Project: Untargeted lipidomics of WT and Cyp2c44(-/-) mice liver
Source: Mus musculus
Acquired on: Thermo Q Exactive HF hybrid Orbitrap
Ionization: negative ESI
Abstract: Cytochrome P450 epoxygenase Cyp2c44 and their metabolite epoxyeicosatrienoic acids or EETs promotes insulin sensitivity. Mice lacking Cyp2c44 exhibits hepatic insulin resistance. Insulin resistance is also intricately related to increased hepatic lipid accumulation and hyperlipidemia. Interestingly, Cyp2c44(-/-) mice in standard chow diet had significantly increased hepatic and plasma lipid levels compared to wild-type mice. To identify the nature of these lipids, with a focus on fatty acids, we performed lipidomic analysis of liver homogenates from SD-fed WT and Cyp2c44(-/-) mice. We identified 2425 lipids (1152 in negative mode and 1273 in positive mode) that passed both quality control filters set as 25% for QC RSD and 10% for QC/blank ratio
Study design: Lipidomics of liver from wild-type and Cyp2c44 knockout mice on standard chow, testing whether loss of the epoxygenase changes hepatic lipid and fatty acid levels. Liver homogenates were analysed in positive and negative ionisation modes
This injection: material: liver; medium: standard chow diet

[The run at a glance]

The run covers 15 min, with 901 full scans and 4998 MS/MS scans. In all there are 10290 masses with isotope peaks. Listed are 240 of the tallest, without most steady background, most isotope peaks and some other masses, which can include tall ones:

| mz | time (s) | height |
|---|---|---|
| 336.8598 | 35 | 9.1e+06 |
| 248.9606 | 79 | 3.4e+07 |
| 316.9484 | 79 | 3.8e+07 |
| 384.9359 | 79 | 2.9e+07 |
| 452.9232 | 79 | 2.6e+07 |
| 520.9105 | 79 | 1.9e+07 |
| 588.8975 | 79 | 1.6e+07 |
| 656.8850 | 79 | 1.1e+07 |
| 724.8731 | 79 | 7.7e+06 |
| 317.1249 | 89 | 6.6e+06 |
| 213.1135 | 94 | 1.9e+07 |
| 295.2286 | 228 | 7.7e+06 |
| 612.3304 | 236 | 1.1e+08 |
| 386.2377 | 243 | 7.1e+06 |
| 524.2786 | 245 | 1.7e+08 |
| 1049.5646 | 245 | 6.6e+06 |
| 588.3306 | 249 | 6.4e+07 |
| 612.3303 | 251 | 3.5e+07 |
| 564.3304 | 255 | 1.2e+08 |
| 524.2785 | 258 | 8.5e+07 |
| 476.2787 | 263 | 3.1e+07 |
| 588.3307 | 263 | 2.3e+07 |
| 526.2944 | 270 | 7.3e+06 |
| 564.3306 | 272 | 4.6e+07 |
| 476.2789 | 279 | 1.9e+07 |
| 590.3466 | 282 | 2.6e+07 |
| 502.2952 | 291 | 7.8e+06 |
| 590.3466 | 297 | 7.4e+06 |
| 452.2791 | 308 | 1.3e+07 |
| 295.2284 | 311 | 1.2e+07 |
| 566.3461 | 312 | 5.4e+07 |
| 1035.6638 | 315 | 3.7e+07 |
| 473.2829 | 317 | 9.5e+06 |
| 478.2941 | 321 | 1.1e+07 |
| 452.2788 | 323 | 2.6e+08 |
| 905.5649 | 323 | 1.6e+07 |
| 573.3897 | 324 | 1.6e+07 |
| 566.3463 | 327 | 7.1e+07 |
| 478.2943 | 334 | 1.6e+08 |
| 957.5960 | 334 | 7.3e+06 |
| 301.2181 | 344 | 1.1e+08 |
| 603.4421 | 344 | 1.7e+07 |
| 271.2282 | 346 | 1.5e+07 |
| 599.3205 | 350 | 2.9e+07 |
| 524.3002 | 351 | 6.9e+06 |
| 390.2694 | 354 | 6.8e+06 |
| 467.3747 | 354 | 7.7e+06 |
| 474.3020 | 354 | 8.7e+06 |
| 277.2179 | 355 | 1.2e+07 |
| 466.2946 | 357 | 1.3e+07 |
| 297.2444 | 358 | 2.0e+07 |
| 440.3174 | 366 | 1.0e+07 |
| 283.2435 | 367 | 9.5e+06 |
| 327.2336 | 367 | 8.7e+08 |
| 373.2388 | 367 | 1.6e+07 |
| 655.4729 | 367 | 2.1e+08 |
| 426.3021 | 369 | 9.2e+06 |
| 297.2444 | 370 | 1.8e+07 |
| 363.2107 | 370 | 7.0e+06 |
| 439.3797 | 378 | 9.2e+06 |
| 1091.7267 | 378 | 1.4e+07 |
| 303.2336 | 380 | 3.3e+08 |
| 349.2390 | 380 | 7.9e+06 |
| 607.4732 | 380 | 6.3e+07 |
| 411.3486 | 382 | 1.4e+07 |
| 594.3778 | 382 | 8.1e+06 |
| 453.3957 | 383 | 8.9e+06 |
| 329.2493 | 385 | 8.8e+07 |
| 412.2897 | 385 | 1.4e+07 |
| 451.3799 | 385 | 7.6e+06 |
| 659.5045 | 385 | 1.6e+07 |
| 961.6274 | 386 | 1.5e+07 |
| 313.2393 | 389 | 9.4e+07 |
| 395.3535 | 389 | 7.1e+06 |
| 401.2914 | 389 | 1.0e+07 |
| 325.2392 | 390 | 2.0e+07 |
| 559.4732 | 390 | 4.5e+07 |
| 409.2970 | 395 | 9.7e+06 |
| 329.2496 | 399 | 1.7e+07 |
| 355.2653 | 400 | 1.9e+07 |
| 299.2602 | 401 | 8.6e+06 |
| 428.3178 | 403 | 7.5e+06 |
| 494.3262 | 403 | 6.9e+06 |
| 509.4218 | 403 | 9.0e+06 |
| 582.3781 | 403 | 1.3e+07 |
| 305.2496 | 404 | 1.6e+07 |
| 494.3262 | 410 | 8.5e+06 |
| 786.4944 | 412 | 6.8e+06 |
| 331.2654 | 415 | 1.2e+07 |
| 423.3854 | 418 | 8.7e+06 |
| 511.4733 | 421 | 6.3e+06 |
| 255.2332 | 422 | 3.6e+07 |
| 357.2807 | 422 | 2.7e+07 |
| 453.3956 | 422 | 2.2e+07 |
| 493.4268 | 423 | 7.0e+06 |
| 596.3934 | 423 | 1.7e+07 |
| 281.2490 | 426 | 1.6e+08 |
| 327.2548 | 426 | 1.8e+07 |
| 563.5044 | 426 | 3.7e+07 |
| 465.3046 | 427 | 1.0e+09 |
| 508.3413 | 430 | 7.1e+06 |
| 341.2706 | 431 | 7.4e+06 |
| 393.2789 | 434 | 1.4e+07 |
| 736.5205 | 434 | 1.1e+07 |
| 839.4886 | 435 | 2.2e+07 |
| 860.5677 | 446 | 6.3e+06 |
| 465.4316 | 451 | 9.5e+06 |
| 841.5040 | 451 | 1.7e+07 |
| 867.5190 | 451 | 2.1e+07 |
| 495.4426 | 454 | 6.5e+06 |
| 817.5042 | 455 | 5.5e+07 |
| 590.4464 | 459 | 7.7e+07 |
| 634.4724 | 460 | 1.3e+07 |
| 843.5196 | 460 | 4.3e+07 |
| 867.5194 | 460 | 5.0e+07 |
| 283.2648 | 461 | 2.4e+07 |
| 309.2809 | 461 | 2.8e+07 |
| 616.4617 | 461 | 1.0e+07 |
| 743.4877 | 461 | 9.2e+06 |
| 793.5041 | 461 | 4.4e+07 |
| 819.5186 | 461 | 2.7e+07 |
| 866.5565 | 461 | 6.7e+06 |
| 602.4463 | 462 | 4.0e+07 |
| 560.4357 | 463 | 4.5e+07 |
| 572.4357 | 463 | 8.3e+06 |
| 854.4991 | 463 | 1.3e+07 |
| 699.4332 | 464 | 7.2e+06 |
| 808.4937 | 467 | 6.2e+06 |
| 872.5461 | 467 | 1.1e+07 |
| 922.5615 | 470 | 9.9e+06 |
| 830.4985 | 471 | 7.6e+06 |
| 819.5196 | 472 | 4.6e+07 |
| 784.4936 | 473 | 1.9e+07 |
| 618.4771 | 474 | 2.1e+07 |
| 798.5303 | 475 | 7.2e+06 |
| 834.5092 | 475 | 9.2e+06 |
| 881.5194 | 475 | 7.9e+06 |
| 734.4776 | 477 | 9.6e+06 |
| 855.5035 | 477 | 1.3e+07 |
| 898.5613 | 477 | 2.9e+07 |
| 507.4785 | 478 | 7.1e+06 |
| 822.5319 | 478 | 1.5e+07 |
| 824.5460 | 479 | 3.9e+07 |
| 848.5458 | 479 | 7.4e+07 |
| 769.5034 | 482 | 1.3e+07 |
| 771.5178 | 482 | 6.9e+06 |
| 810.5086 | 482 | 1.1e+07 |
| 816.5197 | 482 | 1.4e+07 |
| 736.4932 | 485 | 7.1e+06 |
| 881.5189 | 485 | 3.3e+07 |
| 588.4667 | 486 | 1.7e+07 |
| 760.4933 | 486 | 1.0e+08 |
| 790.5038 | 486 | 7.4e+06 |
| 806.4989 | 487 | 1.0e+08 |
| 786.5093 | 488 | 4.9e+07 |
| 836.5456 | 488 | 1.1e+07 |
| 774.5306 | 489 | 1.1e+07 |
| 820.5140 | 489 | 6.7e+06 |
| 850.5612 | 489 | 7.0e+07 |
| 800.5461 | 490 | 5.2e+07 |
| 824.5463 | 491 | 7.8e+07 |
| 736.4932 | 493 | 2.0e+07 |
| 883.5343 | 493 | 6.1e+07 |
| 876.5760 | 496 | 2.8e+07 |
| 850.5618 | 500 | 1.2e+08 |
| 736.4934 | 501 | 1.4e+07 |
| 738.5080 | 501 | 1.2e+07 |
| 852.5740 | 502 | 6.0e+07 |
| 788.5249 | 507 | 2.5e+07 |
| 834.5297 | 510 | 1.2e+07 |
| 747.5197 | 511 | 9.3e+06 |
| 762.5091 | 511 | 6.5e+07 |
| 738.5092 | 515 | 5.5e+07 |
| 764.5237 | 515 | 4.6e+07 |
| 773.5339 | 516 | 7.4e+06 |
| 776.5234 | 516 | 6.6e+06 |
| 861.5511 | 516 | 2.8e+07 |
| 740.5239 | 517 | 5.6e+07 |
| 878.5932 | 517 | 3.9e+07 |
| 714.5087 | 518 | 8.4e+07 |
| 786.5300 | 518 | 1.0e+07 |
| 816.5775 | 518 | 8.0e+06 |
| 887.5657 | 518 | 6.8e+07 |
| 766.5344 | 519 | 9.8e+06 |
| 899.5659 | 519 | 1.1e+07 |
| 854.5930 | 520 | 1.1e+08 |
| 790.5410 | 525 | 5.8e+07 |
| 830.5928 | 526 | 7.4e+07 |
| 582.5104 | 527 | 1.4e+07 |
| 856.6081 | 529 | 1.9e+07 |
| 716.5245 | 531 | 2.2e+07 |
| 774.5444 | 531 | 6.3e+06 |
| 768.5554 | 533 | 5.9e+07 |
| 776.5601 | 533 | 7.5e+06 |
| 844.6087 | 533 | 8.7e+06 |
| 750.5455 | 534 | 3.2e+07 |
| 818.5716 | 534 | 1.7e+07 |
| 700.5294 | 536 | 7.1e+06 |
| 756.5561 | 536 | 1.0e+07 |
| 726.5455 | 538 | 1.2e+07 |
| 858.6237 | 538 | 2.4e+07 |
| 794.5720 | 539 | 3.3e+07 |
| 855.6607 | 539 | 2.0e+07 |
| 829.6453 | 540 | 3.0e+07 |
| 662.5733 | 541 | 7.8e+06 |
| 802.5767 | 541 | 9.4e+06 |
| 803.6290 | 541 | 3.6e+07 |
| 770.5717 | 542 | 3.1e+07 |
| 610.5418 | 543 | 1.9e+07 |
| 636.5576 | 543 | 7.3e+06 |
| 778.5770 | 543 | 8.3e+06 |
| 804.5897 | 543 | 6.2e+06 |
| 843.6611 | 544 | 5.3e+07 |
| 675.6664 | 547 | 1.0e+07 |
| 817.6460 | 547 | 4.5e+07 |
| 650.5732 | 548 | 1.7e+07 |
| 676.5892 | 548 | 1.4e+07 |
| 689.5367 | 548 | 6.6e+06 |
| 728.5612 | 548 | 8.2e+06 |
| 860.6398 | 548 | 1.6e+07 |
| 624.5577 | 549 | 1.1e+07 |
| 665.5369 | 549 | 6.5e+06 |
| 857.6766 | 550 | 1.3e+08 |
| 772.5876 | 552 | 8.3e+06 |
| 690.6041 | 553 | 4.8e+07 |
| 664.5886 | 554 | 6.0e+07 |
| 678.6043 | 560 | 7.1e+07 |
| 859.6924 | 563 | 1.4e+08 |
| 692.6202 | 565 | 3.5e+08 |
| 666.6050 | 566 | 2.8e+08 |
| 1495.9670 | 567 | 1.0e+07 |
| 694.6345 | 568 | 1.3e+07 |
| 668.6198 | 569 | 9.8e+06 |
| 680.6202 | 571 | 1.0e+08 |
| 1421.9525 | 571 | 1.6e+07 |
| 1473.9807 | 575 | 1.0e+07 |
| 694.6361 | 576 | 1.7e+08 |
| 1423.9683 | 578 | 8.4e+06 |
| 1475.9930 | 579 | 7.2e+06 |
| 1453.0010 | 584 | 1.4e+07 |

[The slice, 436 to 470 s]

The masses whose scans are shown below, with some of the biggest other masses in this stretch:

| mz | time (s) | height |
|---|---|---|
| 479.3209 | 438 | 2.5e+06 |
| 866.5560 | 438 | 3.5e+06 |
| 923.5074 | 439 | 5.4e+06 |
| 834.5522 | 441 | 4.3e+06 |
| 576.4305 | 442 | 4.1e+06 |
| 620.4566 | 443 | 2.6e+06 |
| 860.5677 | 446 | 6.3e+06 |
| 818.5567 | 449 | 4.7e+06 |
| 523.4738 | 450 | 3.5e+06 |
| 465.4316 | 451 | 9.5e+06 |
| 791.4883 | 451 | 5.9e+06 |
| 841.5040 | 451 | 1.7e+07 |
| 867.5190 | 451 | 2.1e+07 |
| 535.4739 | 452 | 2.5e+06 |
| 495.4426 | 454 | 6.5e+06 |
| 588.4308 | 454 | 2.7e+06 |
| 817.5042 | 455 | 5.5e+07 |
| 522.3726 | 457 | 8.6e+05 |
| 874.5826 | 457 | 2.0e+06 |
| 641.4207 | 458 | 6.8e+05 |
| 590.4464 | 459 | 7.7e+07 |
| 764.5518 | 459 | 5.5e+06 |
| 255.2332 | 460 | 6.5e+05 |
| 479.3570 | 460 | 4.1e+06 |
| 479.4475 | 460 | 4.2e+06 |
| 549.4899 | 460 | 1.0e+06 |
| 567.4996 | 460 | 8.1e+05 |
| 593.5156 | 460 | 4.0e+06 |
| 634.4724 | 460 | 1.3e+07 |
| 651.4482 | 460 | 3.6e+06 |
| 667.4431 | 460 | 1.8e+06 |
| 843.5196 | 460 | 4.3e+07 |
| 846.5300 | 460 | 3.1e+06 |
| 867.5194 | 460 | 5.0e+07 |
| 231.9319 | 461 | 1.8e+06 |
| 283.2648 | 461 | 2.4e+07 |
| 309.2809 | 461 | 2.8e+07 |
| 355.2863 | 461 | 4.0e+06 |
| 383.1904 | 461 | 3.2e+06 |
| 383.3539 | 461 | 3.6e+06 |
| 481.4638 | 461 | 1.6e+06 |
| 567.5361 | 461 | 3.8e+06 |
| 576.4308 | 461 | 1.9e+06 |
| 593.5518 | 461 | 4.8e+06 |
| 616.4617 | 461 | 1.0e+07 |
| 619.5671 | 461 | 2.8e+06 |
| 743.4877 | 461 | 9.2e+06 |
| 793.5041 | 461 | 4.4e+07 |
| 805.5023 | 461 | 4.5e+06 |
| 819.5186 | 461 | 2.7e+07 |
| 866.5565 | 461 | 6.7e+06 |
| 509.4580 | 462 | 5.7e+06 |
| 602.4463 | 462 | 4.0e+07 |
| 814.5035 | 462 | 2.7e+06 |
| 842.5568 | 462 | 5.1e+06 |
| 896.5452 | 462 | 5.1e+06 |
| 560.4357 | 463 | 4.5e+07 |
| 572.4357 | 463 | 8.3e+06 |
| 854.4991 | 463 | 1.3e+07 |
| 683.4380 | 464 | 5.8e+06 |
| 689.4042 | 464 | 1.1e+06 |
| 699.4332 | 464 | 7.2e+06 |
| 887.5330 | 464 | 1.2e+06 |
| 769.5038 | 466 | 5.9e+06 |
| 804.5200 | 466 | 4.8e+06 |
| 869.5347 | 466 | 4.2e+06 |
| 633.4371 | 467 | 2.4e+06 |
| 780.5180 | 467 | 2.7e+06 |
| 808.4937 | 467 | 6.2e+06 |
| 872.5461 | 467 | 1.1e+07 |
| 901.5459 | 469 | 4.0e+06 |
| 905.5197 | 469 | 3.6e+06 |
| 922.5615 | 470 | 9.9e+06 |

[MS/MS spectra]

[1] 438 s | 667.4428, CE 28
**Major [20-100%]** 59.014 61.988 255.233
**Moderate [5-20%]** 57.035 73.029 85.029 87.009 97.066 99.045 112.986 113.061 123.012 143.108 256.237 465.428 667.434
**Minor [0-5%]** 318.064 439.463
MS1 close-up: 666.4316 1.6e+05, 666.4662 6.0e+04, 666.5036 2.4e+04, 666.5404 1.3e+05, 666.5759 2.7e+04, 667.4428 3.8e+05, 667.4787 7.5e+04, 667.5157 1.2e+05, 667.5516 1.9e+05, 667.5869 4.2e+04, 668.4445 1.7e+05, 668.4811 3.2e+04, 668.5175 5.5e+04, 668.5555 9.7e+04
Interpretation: Fragments with one fitting formula: 143.108 C8H15O2-, 113.061 C6H9O2-, 99.045 C5H7O2-, 97.066 C6H9O-, 87.009 C3H3O3-, 85.029 C4H5O2-, 59.014 C2H3O2-, 57.035 C3H5O-. No confident formula. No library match. The spectrum may be mixed.

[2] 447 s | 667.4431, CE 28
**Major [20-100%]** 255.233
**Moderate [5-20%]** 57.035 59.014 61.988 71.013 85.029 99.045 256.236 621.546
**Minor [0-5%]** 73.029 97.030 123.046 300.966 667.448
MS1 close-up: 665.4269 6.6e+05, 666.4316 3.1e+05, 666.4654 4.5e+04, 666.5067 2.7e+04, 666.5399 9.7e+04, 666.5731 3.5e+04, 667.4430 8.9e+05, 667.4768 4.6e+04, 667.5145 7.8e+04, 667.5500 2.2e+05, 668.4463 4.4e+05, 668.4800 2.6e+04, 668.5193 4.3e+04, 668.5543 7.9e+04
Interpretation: Fragments with one fitting formula: 99.045 C5H7O2-, 85.029 C4H5O2-, 59.014 C2H3O2-, 57.035 C3H5O-. No confident formula. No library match.

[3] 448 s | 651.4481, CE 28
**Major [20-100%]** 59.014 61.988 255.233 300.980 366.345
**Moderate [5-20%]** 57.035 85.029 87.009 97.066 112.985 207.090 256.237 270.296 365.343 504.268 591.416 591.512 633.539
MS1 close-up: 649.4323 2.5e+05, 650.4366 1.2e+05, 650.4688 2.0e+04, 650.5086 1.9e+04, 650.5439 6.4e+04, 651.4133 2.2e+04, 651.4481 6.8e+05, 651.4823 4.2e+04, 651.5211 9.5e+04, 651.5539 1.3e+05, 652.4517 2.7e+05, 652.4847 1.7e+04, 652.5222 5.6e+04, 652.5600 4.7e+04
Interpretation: Tentative composition C35H62F3O7-. Another ion of the same compound would help confirm this. (p = 0.64).
Fragment ions:
365.343 C24H45O2-
255.233 C16H31O2-
112.985 C2F3O2-
97.066 C6H9O-
87.009 C3H3O3-
85.029 C4H5O2-
59.014 C2H3O2-
57.035 C3H5O-

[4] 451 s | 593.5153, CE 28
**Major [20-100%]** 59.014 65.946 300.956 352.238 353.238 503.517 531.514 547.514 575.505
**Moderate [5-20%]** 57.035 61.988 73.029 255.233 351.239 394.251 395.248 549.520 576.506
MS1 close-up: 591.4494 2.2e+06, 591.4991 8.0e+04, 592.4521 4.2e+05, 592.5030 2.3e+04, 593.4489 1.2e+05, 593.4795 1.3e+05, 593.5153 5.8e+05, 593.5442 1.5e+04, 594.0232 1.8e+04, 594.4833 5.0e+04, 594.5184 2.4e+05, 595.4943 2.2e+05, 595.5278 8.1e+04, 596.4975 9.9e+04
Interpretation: Tentative composition C37H69O5-. This scan alone may not settle the call.

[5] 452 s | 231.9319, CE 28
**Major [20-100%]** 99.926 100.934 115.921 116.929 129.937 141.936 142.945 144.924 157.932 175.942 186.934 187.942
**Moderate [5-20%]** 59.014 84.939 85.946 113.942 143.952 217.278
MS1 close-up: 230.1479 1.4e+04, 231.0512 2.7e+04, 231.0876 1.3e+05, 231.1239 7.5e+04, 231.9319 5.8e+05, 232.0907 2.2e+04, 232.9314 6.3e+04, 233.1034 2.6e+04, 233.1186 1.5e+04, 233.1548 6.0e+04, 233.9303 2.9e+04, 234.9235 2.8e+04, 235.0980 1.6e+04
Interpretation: Reads as inorganic or metal-containing ion. (p = 0.80)

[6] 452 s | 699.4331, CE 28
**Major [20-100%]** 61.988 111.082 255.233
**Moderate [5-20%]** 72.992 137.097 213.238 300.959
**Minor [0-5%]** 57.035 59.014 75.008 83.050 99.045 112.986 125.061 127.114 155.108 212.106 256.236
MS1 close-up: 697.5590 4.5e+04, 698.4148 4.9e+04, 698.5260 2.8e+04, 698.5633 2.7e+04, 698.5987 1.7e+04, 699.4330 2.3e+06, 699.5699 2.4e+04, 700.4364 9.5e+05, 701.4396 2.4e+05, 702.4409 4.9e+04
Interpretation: Fragments with one fitting formula: 137.097 C9H13O-, 111.082 C7H11O-. No confident formula. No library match.

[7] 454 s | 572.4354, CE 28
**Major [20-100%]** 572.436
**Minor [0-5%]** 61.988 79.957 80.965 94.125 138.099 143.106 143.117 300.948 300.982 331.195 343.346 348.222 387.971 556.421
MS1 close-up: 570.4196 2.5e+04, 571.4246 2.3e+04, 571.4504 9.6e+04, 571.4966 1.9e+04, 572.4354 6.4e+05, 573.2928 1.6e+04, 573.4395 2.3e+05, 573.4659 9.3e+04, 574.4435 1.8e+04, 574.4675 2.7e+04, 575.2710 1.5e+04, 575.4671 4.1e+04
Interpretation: Composition C32H62NO5S-; not identified further. This scan alone may not settle the call.

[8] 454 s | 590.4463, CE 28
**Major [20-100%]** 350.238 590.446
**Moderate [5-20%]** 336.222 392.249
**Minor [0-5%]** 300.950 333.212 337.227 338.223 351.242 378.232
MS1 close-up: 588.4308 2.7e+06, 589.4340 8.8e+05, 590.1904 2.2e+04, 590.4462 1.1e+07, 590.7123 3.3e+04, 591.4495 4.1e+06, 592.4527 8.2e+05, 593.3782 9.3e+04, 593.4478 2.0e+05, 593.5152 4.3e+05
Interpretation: Tentative composition C32H64NO6S-. (p = 0.68).
Chance of each structure for C32H65NO6S [M-H]-:
CC(C)CCCCCCCCCCCC(O)C(CS(=O)(=O)O)NC(=O)C(O)CCCCCCCCCCC(C)C 8%
CCCCCCCCCCCCCCC(O)C(CS(=O)(=O)O)NC(=O)C(O)CCCCCCCCCCCCC 4%
something else 88%
Fragment ions:
590.446 C32H64NO6S- precursor
392.249 C19H38NO5S-
378.232 C18H36NO5S-
350.238 C17H36NO4S-
336.222 C16H34NO4S-
333.212 C17H33O4S-

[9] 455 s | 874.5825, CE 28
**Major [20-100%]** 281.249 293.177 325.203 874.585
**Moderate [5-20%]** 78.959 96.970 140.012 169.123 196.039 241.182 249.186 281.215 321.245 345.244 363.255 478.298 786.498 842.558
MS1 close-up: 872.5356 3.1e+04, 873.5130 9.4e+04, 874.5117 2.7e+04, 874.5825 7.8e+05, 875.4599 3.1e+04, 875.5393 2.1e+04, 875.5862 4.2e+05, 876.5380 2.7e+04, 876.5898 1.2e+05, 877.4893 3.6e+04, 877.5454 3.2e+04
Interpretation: Ion C46H85NO12P-, likely [M-H]- of C46H86NO12P; structure open. (p = 0.77). Likely class: Glycerophospholipids.
Fragment ions:
874.585 C46H85NO12P- precursor
842.558 C45H81NO11P- (CH4O lost)
478.298 C30H40NO4-
363.255 C22H35O4-
345.244 C22H33O3-
325.203 C18H29O5-
293.177 C17H25O4-
281.249 C18H33O2-
249.186 C16H25O2-
241.182 C14H25O3-
196.039 C5H11NO5P-
169.123 C10H17O2-
140.012 C2H7NO4P-
96.970 H2O4P-
78.959 O3P-

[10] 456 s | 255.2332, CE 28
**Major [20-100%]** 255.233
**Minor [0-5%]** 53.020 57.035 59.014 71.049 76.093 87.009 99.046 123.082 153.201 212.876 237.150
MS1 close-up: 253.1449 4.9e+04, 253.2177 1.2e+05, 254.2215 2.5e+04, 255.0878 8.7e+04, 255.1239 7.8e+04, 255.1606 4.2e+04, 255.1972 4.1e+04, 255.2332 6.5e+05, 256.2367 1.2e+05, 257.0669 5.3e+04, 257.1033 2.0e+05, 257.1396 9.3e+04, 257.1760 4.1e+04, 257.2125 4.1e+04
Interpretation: Tentative composition C16H31O2-. Possibly formed in the source.

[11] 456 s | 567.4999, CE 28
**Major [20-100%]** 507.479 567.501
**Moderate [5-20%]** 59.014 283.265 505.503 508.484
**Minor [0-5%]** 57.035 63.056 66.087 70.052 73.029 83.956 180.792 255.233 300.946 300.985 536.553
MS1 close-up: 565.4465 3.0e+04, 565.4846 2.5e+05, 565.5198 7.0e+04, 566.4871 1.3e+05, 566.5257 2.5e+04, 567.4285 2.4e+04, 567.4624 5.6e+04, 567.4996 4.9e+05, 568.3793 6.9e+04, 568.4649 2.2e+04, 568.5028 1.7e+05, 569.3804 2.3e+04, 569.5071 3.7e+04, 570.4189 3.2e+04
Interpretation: Tentative composition C35H67O5-. Another ion of the same compound would help confirm this. (p = 0.58).
Fragment ions:
567.501 C35H67O5- precursor
507.479 C33H63O3- (C2H4O2 lost)
283.265 C18H35O2-
255.233 C16H31O2-
59.014 C2H3O2-

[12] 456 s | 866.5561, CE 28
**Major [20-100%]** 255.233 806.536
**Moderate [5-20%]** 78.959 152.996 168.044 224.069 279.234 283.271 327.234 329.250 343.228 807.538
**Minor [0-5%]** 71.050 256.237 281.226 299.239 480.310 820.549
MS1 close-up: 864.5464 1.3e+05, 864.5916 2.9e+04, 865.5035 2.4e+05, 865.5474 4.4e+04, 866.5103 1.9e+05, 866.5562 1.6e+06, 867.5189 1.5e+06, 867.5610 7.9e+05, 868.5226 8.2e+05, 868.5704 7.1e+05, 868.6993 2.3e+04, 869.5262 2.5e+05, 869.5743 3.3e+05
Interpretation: Probably PC 38:6;O, C46H80NO9P, as [M+HCOO]-. (p = 0.90).
Fragment ions:
806.536 C45H77NO9P- (C2H4O2 lost)
343.228 C22H31O3-
329.250 C22H33O2-
327.234 C22H31O2-
299.239 C21H31O-
279.234 C18H31O2-
255.233 C16H31O2-
224.069 C7H15NO5P-
168.044 C4H11NO4P-
152.996 C3H6O5P-
78.959 O3P-

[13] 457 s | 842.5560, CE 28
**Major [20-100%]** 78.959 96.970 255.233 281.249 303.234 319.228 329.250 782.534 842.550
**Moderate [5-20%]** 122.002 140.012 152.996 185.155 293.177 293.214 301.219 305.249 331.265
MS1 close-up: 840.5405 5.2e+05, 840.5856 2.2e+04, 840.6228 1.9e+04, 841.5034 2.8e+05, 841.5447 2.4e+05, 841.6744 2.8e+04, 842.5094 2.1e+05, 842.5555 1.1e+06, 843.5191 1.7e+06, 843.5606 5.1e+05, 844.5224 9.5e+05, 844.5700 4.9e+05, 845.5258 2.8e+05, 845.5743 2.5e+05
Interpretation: Neutral losses: C2H4O2 to 782.534. No confident formula. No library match.

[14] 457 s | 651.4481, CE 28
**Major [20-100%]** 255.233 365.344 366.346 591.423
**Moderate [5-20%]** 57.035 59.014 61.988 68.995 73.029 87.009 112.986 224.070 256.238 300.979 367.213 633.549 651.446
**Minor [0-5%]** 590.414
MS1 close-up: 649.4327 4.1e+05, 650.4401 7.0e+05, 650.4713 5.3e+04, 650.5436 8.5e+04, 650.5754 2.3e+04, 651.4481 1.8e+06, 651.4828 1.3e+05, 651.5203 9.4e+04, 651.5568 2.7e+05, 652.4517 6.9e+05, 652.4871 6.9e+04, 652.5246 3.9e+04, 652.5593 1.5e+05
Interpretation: Fragments with one fitting formula: 87.009 C3H3O3-, 59.014 C2H3O2-, 57.035 C3H5O-. No confident formula. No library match.

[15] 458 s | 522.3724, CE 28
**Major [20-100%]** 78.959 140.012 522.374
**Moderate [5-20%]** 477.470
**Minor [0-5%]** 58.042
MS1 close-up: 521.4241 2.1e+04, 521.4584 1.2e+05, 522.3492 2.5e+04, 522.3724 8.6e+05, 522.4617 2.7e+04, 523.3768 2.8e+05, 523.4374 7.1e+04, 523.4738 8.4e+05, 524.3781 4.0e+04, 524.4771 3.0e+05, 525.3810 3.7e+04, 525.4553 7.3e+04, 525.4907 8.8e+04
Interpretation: Ranked ion formulas (unconfirmed): C30H53NO4P-, score 0.85. The first would be C30H54NO4P as [M-H]-. If C30H53NO4P-: fragment formulas: 140.012 C2H7NO4P-, 78.959 O3P-. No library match.

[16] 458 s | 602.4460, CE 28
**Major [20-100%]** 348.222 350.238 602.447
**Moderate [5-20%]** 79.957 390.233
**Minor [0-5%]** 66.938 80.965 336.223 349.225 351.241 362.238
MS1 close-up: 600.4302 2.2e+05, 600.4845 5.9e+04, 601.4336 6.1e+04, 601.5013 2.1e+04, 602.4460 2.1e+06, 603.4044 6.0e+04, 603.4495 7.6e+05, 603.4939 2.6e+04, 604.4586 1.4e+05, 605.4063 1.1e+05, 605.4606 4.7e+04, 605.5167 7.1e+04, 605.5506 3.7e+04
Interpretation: Tentative composition C33H64NO6S-. (p = 0.51).
Chance of each structure for C33H65NO6S [M-H]-:
CCCCCCC=CCCCCCCC(O)C(=O)N(CC(O)CCCCCCCCCCCCCC)CS(=O)(=O)O 9%
CCCCCCCCC=CCCCCC(O)C(=O)NC(CS(=O)(=O)O)C(O)CCCCCCCCCCCCCC 3%
something else 88%
Fragment ions:
602.447 C33H64NO6S- precursor
390.233 C19H36NO5S-
350.238 C17H36NO4S-
348.222 C17H34NO4S-
336.223 C16H34NO4S-

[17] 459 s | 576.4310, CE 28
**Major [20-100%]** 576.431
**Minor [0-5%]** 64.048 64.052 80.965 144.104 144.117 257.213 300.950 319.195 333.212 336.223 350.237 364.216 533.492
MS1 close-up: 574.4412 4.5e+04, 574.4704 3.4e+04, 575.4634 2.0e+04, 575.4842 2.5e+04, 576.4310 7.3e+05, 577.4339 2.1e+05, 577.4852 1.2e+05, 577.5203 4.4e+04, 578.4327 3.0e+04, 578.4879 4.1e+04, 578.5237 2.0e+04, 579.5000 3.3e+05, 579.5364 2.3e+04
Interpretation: Tentative composition C31H62NO6S-. (p = 0.51).
Fragment ions:
576.431 C31H62NO6S- precursor
364.216 C17H34NO5S-
350.237 C17H36NO4S-
336.223 C16H34NO4S-
333.212 C17H33O4S-
319.195 C16H31O4S-
257.213 C15H29O3-
144.104 C7H14NO2-
80.965 HO3S-

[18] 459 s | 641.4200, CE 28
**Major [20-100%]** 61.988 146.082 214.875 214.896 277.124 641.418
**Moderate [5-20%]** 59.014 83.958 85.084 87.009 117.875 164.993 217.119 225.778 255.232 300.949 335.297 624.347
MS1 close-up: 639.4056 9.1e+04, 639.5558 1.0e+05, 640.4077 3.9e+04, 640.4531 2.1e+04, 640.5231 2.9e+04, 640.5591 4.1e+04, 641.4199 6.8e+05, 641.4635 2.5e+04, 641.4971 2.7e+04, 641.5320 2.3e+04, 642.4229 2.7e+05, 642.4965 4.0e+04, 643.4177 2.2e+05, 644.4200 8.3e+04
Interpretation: Fragments with one fitting formula: 146.082 C6H12NO3-, 87.009 C3H3O3-, 59.014 C2H3O2-. No confident formula. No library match.

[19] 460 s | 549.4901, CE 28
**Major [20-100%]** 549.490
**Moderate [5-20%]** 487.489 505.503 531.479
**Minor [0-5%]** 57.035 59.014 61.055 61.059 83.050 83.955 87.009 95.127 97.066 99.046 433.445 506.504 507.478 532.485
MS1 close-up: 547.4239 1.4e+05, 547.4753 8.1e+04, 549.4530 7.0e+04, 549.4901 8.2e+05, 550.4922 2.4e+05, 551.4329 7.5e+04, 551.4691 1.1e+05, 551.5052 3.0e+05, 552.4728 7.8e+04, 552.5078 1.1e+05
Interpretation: Tentative composition C35H65O4-. (p = 0.88). Likely class: Fatty Acyls.
Fragment ions:
549.490 C35H65O4- precursor
531.479 C35H63O3- (H2O lost)
507.478 C33H63O3- (C2H2O lost)
487.489 C34H63O- (CH2O3 lost)
99.046 C5H7O2-
97.066 C6H9O-
87.009 C3H3O3-
83.050 C5H7O-
59.014 C2H3O2-
57.035 C3H5O-

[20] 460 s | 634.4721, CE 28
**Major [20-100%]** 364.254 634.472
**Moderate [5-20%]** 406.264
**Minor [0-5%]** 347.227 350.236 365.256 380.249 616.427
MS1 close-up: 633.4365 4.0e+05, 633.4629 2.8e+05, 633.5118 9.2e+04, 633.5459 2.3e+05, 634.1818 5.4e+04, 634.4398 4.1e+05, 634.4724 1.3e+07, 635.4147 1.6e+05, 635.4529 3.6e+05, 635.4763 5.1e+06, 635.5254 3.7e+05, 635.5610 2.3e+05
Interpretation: Ranked ion formulas (unconfirmed): C34H68NO7S-, score 0.30. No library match.

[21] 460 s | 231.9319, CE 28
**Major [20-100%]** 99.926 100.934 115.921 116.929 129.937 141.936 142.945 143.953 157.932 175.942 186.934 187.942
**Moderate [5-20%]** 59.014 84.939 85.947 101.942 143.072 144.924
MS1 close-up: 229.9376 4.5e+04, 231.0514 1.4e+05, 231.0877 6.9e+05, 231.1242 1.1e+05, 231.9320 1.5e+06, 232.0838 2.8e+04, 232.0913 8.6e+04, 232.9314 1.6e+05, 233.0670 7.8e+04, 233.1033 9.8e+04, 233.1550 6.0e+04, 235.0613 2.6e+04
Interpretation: Reads as inorganic or metal-containing ion. (p = 0.80)

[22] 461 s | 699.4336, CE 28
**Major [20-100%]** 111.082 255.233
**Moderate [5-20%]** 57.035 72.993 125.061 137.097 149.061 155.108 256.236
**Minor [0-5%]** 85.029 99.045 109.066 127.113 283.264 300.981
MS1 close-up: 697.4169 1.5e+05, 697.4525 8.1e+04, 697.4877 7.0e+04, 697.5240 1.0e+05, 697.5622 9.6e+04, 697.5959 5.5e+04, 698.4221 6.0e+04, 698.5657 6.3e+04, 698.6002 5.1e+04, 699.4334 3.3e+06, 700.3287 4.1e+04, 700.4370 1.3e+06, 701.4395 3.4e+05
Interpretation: Ranked ion formulas (unconfirmed): C37H63O12-, score 0.88. If C37H63O12-: assigned ions: 283.264 C18H35O2-, 255.233 C16H31O2-, 155.108 C9H15O2-, 149.061 C9H9O2-, 137.097 C9H13O-, 125.061 C7H9O2-, 111.082 C7H11O-, 72.993 C2HO3-, 57.035 C3H5O-. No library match.

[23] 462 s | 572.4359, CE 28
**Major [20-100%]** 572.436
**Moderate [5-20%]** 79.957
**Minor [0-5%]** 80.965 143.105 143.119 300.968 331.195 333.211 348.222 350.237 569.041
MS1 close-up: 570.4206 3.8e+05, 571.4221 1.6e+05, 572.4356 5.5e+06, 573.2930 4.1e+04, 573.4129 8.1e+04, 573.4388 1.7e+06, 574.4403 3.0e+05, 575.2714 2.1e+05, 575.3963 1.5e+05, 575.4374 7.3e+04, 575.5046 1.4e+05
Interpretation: [M-H]- of C32H63NO5S; a weak lead is CCCCCC=CCCCCCCCC(=O)NC(CS(=O)(=O)O)C(O)CCCCCCCCCCCCCC or something close to it. (p = 0.51). Likely class: Fatty Acyls.
Fragment ions:
572.436 C32H62NO5S- precursor
350.237 C17H36NO4S-
348.222 C17H34NO4S-
333.211 C17H33O4S-
331.195 C17H31O4S-
80.965 HO3S-

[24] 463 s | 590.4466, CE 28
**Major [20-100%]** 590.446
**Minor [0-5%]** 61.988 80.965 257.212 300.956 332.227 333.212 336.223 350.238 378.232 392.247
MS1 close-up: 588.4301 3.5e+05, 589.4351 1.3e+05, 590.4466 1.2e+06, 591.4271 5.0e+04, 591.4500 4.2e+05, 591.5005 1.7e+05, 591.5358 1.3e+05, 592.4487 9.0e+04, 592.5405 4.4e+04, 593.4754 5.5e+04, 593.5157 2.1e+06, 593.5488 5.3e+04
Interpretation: Tentative composition C32H64NO6S-. (p = 0.68).
Fragment ions:
590.446 C32H64NO6S- precursor
378.232 C18H36NO5S-
350.238 C17H36NO4S-
336.223 C16H34NO4S-
333.212 C17H33O4S-
332.227 C17H34NO3S-
257.212 C15H29O3-
80.965 HO3S-

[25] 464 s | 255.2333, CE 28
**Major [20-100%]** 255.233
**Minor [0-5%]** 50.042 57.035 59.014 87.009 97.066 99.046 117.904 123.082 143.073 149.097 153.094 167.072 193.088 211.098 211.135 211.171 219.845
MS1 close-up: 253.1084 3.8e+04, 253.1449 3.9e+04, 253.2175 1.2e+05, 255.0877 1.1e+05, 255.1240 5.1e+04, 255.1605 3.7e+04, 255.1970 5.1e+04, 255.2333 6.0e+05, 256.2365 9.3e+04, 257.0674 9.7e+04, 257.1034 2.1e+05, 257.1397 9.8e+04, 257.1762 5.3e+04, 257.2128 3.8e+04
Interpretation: Composition C16H31O2-; not identified further. Possibly formed in the source.

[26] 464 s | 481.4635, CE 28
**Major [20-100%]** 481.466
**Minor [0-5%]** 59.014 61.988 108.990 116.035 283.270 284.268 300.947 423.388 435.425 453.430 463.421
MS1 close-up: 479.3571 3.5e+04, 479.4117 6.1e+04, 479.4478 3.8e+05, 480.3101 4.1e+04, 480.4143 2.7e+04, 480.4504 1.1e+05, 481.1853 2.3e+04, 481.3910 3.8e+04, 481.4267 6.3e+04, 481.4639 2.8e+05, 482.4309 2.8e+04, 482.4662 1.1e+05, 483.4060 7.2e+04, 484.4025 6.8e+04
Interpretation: Tentative composition C31H61O3-.

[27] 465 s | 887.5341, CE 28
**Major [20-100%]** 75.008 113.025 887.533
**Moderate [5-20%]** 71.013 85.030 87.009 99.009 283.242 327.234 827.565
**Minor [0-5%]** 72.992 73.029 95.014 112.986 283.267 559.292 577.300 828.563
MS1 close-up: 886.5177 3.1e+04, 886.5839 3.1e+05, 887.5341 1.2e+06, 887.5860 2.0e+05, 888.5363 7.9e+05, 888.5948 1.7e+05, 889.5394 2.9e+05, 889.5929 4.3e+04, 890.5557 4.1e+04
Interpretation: Fragments with one fitting formula: 113.025 C5H5O3-, 99.009 C4H3O3-, 95.014 C5H3O2-, 87.009 C3H3O3-, 85.030 C4H5O2-, 75.008 C2H3O3-. No confident formula. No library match.

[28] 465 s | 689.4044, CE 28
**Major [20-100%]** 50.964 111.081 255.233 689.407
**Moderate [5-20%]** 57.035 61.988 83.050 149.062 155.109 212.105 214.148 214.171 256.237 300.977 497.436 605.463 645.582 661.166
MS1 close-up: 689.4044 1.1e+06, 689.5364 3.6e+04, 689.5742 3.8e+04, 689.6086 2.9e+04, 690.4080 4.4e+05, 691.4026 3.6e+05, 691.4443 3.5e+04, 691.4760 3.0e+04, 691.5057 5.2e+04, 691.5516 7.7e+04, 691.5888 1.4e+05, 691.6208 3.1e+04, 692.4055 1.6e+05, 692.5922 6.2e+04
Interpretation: Fragments with one fitting formula: 111.081 C7H11O-, 57.035 C3H5O-. No confident formula. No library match.

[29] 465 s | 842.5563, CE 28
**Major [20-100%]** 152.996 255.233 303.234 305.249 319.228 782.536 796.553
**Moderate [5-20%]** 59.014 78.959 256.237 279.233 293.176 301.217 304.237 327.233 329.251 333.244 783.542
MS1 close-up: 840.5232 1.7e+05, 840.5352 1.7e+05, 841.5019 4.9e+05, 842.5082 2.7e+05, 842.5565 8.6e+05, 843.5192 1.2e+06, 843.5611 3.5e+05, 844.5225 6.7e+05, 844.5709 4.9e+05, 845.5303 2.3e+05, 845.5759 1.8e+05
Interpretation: Tentative composition C45H81NO11P-. (p = 0.83). Likely class: Glycerophospholipids.
Fragment ions:
796.553 C44H79NO9P- (CH2O2 lost)
782.536 C43H77NO9P- (C2H4O2 lost)
333.244 C21H33O3-
327.233 C22H31O2-
319.228 C20H31O3-
305.249 C20H33O2-
303.234 C20H31O2-
301.217 C20H29O2-
293.176 C17H25O4-
279.233 C18H31O2-
255.233 C16H31O2-
152.996 C3H6O5P-
78.959 O3P-
59.014 C2H3O2-

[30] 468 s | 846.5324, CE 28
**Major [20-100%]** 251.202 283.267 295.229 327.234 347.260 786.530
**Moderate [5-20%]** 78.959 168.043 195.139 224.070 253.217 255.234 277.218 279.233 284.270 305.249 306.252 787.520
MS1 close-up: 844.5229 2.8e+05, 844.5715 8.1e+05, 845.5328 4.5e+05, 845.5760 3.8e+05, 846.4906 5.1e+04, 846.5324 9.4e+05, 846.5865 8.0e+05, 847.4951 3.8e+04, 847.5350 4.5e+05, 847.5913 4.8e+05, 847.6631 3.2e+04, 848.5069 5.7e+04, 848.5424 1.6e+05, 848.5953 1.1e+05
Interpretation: Tentative composition C47H77NO10P-. This scan alone may not settle the call. (p = 0.73).
Fragment ions:
787.520 C45H74NO8P-•
347.260 C22H35O3-
327.234 C22H31O2-
305.249 C20H33O2-
295.229 C18H31O3-
279.233 C18H31O2-
277.218 C18H29O2-
255.234 C16H31O2-
253.217 C16H29O2-
251.202 C16H27O2-
224.070 C7H15NO5P-
195.139 C12H19O2-
168.043 C4H11NO4P-
78.959 O3P-

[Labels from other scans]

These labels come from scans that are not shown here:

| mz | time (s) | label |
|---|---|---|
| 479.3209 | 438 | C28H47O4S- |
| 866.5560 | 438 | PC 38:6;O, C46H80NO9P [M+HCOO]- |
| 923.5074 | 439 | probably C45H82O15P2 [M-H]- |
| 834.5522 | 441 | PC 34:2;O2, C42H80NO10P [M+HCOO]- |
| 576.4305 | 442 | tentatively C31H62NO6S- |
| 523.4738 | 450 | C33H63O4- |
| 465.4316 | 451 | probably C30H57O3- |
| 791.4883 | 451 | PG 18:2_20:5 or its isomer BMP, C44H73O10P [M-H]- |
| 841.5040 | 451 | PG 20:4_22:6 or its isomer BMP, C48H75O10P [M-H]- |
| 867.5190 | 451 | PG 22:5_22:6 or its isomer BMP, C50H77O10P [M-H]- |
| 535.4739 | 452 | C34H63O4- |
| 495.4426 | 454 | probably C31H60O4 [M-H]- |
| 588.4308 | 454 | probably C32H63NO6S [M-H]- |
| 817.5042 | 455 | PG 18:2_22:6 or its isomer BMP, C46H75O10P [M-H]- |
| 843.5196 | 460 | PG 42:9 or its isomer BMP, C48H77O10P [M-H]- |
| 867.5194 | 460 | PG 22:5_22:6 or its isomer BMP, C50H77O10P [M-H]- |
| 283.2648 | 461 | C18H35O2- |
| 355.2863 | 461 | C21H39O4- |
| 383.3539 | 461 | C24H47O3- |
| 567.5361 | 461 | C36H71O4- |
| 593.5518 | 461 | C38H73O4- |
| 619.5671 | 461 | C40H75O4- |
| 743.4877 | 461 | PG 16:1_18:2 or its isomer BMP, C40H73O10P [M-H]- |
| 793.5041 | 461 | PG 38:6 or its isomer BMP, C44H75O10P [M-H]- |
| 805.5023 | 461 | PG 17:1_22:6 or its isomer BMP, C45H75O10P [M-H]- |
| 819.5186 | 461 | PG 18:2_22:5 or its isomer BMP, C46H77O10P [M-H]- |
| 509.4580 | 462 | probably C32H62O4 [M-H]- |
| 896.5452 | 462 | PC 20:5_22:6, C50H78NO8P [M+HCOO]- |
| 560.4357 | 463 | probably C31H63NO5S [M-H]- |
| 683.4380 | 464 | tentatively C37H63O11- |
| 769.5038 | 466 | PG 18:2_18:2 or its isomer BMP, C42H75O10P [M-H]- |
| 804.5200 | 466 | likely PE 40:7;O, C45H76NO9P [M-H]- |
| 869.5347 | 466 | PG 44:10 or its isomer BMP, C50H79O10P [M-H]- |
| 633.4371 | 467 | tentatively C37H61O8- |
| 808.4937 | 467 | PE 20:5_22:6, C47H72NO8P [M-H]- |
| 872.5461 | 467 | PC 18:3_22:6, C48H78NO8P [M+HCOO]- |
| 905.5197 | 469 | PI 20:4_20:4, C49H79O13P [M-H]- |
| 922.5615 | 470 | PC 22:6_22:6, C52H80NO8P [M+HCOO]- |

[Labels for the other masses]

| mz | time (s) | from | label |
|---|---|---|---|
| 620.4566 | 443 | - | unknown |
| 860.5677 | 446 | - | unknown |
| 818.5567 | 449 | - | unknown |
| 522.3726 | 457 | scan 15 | unknown |
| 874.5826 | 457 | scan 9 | probably C46H86NO12P [M-H]- |
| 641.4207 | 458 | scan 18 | unknown |
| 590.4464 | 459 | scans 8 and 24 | tentatively C32H64NO6S- |
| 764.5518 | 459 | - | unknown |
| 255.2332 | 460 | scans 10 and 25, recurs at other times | tentatively C16H31O2- (perhaps background, or a peak's tail) |
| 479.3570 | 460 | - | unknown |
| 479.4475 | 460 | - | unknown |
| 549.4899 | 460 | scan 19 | tentatively C35H65O4- |
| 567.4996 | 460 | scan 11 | tentatively C35H67O5- |
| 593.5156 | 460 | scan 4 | tentatively C37H69O5- |
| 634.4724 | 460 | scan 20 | unknown |
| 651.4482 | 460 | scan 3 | tentatively C35H62F3O7- |
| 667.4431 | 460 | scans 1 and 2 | unknown |
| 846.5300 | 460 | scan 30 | tentatively C47H77NO10P- |
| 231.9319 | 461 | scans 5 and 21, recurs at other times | probably an inorganic or metal-containing ion (perhaps background, or a peak's tail) |
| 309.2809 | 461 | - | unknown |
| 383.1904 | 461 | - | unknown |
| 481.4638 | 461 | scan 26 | tentatively C31H61O3- |
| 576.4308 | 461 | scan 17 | tentatively C31H62NO6S- |
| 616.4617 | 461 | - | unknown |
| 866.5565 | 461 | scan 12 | likely PC 38:6;O, C46H80NO9P [M+HCOO]- |
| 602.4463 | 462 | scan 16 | tentatively C33H64NO6S- |
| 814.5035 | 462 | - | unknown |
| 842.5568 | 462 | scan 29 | tentatively C45H81NO11P- |
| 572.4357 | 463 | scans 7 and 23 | tentatively CCCCCC=CCCCCCCCC(=O)NC(CS(=O)(=O)O)C(O)CCCCCCCCCCCCCC or an isomer, C32H63NO5S [M-H]- |
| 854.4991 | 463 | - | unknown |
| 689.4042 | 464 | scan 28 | unknown |
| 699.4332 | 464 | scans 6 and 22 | unknown |
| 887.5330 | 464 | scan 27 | unknown |
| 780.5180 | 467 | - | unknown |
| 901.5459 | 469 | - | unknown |